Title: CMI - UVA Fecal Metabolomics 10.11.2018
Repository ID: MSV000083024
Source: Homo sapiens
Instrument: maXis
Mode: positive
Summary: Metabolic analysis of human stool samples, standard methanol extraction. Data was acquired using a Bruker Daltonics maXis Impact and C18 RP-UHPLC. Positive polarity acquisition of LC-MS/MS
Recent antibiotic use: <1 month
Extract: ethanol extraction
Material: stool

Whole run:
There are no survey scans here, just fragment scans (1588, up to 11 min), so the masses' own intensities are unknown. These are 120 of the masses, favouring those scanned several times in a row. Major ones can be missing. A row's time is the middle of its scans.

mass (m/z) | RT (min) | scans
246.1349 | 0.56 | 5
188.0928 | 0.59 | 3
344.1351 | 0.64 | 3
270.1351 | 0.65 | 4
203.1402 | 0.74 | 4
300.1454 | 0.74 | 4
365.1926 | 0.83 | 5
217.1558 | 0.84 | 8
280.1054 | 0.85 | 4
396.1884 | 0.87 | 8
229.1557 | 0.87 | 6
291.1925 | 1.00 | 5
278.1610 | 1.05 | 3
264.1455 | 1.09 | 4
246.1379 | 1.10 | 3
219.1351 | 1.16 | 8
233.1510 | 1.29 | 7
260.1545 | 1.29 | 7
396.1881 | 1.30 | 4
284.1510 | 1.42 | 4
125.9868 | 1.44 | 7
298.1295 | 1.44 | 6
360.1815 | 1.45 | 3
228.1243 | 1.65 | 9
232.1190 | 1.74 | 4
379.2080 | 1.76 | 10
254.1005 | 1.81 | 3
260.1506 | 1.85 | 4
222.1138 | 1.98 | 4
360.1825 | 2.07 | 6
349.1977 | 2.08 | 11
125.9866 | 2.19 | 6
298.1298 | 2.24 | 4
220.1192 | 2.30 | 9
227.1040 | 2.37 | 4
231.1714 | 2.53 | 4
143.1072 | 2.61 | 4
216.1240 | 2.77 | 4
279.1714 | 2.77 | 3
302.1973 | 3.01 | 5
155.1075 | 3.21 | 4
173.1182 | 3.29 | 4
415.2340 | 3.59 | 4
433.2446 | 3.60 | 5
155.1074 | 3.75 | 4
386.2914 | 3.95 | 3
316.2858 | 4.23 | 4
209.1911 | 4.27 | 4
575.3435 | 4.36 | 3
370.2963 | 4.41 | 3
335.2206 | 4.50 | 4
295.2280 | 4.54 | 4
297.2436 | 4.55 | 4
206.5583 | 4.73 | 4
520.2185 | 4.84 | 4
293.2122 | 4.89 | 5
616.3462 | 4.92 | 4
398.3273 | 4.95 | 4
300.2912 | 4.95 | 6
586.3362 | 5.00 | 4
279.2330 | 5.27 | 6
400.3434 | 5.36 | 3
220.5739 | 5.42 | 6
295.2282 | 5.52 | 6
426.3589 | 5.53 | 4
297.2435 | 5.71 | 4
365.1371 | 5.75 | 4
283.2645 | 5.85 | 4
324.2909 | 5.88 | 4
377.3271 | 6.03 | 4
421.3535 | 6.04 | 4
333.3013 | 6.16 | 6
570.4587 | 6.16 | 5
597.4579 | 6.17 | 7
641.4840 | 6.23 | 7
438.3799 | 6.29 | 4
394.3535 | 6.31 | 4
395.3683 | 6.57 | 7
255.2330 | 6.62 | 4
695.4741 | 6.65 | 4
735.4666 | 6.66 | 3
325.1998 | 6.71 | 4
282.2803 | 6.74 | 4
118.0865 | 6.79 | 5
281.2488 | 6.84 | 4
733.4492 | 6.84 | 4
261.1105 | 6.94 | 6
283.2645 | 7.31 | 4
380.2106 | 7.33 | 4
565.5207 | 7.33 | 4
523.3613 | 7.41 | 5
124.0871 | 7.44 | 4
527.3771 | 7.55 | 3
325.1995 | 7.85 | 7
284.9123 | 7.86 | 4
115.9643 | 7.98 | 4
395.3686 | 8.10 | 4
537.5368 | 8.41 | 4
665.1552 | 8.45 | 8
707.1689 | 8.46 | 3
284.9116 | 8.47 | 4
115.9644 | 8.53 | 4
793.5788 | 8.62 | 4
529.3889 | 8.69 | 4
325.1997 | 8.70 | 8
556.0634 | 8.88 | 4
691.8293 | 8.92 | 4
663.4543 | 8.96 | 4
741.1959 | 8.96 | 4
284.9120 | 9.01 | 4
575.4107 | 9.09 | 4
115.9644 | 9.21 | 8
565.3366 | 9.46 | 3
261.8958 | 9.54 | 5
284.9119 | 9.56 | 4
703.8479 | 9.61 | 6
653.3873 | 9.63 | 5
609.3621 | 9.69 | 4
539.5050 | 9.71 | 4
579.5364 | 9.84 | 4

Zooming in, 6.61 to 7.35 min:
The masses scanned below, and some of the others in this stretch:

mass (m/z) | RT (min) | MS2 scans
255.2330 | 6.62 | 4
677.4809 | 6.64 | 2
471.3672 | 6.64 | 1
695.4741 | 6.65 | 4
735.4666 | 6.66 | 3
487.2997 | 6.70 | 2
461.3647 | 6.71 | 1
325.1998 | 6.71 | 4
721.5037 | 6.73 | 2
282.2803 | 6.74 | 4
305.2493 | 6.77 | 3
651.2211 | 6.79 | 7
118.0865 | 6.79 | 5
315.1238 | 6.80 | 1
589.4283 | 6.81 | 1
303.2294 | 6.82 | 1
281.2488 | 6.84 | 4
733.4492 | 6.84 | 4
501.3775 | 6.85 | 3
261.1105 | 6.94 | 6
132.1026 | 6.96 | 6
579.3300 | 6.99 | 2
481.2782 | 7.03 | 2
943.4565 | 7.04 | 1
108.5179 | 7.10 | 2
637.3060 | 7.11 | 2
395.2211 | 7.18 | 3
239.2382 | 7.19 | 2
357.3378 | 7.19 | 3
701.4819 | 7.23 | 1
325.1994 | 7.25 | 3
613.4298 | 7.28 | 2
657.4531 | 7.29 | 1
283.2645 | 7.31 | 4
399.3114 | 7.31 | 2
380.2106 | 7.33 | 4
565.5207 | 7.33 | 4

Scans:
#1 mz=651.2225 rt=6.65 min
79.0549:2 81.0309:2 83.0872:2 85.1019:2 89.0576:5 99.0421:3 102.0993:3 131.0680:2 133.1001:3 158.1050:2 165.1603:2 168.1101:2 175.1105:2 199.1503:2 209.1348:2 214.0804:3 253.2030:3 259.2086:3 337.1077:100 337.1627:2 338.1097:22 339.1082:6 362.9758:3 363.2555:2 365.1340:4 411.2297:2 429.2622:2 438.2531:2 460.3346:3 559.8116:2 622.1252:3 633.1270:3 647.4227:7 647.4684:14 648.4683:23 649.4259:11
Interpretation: Fragment formulas: 339.1082 C16H19O8+, 337.1077 C20H17O5+. Tentative composition C36H36NaO10+. Confidence 0.86.

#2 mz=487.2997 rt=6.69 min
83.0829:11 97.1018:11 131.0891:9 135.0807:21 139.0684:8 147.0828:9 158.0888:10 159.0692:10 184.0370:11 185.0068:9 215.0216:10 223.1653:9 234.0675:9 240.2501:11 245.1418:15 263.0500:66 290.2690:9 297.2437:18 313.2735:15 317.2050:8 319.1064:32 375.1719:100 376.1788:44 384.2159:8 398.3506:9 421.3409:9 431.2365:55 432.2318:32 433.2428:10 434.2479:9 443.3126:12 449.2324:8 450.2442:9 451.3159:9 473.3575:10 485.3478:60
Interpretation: Tentative composition C29H44O4P+. This scan alone may not settle the call.

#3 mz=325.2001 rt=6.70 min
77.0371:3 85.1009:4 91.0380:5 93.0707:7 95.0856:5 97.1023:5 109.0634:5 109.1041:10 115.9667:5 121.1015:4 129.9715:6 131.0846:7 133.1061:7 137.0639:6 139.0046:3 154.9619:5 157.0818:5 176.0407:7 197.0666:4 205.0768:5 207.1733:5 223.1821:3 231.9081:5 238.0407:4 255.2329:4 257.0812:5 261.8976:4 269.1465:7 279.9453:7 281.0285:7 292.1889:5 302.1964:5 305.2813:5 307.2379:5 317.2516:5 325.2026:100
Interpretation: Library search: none. Formula: undetermined. Low-mass fragments fit 121.1015 C9H13+, 95.0856 C7H11+, 93.0707 C7H9+, 85.1009 C6H13+.

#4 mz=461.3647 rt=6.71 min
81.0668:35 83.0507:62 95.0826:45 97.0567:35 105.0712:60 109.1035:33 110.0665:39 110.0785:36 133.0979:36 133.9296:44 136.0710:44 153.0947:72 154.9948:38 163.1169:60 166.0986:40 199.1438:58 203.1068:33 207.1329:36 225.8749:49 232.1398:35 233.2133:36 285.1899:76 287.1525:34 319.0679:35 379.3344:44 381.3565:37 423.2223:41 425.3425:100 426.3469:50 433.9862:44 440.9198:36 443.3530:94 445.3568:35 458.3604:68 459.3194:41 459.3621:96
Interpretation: Fragment formulas: 443.3530 C29H47O3+, 425.3425 C29H45O2+. Ion formula C29H49O4+; adduct and structure open. Some main peaks are unassigned, so the spectrum may be mixed.

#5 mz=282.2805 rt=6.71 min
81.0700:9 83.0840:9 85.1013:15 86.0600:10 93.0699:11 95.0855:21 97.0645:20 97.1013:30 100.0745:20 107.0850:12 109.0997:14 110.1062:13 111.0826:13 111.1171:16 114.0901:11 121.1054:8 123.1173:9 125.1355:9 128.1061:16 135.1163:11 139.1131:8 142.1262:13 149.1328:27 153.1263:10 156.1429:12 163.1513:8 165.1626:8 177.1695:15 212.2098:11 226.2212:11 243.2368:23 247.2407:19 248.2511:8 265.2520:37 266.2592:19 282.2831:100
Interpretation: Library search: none. Ranked ion formulas (unconfirmed): C18H36NO+, score 0.58. If right, neutral C18H35NO, [M+H]+. Under C18H36NO+: peaks explained: 265.2520 C18H33O+, 149.1328 C11H17+, 97.1013 C7H13+.

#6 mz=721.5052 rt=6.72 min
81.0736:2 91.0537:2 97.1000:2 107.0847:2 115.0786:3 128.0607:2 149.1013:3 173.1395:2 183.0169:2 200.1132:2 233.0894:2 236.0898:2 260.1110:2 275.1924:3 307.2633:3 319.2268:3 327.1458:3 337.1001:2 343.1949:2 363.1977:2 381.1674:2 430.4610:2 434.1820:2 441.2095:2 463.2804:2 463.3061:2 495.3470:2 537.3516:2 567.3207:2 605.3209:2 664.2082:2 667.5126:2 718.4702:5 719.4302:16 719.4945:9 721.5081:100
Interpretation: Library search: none. Formula: undetermined. Low-mass fragments fit 173.1395 C7H17N4O+, 91.0537 C7H7+.

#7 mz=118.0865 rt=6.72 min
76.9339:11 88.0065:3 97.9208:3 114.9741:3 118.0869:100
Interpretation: Ion formula C5H12NO2+; adduct and structure open.

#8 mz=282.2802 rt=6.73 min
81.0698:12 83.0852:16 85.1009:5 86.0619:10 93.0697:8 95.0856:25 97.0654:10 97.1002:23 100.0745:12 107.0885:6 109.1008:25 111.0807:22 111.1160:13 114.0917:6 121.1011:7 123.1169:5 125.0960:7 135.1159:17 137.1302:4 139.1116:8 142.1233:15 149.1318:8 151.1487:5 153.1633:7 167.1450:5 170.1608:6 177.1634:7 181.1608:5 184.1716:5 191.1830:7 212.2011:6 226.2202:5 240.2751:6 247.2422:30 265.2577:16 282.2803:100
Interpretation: Peaks explained: 247.2422 C18H31+, 109.1008 C8H13+. Tentatively the lipid FA 18:1 amide (C18H35NO, [M+H]+). Confidence 0.51.

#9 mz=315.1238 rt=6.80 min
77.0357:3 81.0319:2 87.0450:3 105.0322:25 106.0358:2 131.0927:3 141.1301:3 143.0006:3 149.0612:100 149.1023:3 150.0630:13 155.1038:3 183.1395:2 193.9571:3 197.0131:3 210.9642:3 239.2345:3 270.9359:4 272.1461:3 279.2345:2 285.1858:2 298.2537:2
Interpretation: Ion formula C18H19O5+; adduct and structure open. This scan alone may not settle the call.

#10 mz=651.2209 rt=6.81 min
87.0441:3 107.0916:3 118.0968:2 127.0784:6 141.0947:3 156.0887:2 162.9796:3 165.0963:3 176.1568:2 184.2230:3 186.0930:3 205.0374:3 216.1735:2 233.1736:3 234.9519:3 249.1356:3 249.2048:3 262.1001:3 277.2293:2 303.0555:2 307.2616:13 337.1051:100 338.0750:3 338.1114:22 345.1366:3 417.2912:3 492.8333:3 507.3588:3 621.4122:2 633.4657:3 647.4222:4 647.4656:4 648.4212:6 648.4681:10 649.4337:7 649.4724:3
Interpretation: Tentative composition C36H36NaO10+. Confidence 0.86.

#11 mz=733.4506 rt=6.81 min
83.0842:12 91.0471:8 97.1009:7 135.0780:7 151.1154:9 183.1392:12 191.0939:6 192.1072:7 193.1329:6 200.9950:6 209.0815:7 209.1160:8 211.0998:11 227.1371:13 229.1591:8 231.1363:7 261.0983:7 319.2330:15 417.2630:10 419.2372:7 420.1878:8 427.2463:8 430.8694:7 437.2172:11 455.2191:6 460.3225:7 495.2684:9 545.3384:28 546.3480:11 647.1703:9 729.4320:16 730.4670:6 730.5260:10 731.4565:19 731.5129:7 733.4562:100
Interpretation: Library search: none. Formula: undetermined. Low-mass fragments fit 97.1009 C7H13+.

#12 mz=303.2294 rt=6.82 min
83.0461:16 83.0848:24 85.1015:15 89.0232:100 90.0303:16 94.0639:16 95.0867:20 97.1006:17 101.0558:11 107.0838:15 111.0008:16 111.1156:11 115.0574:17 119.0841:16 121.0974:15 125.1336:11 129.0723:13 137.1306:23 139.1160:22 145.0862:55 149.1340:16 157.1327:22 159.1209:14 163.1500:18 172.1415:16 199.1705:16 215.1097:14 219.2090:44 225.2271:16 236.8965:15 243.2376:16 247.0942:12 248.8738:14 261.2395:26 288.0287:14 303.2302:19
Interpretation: Ion formula C18H32NaO2+; adduct and structure open. Another ion of the same compound would help confirm this. Some main peaks are unassigned, so the spectrum may be mixed.

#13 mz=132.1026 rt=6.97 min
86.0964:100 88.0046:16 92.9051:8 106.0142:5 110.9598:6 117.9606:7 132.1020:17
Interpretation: Likely formula C6H13NO2 ([M+H]+, ion C6H14NO2+). Confidence 0.98. Class: Carboxylic acids and derivatives.
Possible structures for C6H13NO2 [M+H]+ (probability): Isoleucine, CCC(C)C(N)C(=O)O: 27%; Leucine, CC(C)CC(N)C(=O)O: 5%; other: 68%

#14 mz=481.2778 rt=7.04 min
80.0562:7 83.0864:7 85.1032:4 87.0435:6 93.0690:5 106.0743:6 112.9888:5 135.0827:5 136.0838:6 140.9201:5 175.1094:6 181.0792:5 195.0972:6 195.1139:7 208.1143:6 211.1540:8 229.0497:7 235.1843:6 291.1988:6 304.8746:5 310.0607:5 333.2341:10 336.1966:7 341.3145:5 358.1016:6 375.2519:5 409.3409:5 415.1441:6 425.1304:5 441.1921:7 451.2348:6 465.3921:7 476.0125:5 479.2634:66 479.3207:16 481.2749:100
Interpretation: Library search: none. Formula: undetermined. Low-mass fragments fit 87.0435 C4H7O2+, 83.0864 C6H11+.

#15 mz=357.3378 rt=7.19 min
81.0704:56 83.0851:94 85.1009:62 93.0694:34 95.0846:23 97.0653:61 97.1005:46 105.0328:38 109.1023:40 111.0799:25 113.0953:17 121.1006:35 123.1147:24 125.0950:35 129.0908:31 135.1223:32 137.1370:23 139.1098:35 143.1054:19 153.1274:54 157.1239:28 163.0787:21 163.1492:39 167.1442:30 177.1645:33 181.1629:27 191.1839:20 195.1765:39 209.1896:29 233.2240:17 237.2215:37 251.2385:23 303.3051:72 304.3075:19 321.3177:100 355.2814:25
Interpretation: Fragments: 321.3177 C22H41O+, 303.3051 C22H39+, 97.0653 C6H9O+, 85.1009 C6H13+, 83.0851 C6H11+, 81.0704 C6H9+. Likely formula C22H44O3 ([M+H]+, ion C22H45O3+). Confidence 0.95. Class: Fatty Acyls.
Possible structures for C22H44O3 [M+H]+ (probability): 22-hydroxydocosanoate, O=C(O)CCCCCCCCCCCCCCCCCCCCCO: 31%; 9-hydroxydocosanoic acid, CCCCCCCCCCCCCC(O)CCCCCCCC(=O)O: 3%; other: 66%

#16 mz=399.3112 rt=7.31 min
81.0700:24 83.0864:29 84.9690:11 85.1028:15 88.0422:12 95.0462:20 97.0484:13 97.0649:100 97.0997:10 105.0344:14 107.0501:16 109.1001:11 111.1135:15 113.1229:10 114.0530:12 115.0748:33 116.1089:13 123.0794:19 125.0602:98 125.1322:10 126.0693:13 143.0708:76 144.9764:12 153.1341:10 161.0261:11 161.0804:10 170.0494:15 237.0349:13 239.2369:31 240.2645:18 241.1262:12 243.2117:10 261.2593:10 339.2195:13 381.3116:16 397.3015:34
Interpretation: Peaks explained: 143.0708 C7H11O3+, 125.0602 C7H9O2+, 97.0649 C6H9O+. Tentative composition C23H43O5+. Confidence 0.81.

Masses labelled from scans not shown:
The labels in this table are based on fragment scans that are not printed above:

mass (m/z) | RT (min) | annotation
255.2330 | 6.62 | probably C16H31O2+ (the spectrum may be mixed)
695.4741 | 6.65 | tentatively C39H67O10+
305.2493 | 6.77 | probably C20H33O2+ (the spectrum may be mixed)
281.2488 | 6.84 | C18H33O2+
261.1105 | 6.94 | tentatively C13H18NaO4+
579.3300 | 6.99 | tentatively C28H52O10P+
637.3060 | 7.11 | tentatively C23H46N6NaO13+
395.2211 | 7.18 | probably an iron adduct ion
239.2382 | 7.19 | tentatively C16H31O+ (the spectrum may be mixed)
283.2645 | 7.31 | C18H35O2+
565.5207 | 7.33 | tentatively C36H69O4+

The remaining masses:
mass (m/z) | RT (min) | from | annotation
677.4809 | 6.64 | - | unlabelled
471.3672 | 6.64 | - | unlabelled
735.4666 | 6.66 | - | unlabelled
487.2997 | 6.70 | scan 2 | tentatively C29H44O4P+
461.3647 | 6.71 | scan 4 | probably C29H49O4+ (the spectrum may be mixed)
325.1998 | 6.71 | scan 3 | unlabelled
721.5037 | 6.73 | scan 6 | unlabelled
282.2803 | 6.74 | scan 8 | tentatively FA 18:1 amide, C18H35NO [M+H]+, usually a lab contaminant
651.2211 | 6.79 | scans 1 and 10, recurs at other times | tentatively C36H36NaO10+ (perhaps background, or a peak's tail)
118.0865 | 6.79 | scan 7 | probably C5H12NO2+
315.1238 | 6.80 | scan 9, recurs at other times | probably C18H19O5+ (perhaps background, or a peak's tail)
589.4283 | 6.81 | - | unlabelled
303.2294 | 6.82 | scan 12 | probably C18H32NaO2+ (the spectrum may be mixed)
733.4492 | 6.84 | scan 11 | unlabelled
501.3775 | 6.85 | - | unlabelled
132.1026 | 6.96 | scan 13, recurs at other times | probably C6H13NO2 [M+H]+ (perhaps background, or a peak's tail)
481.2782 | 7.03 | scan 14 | unlabelled
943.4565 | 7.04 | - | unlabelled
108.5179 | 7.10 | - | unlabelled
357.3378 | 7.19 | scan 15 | probably C22H44O3 [M+H]+
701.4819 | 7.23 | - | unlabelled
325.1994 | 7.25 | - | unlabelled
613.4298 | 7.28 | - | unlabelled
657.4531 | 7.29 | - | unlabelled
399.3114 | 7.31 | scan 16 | tentatively C23H43O5+
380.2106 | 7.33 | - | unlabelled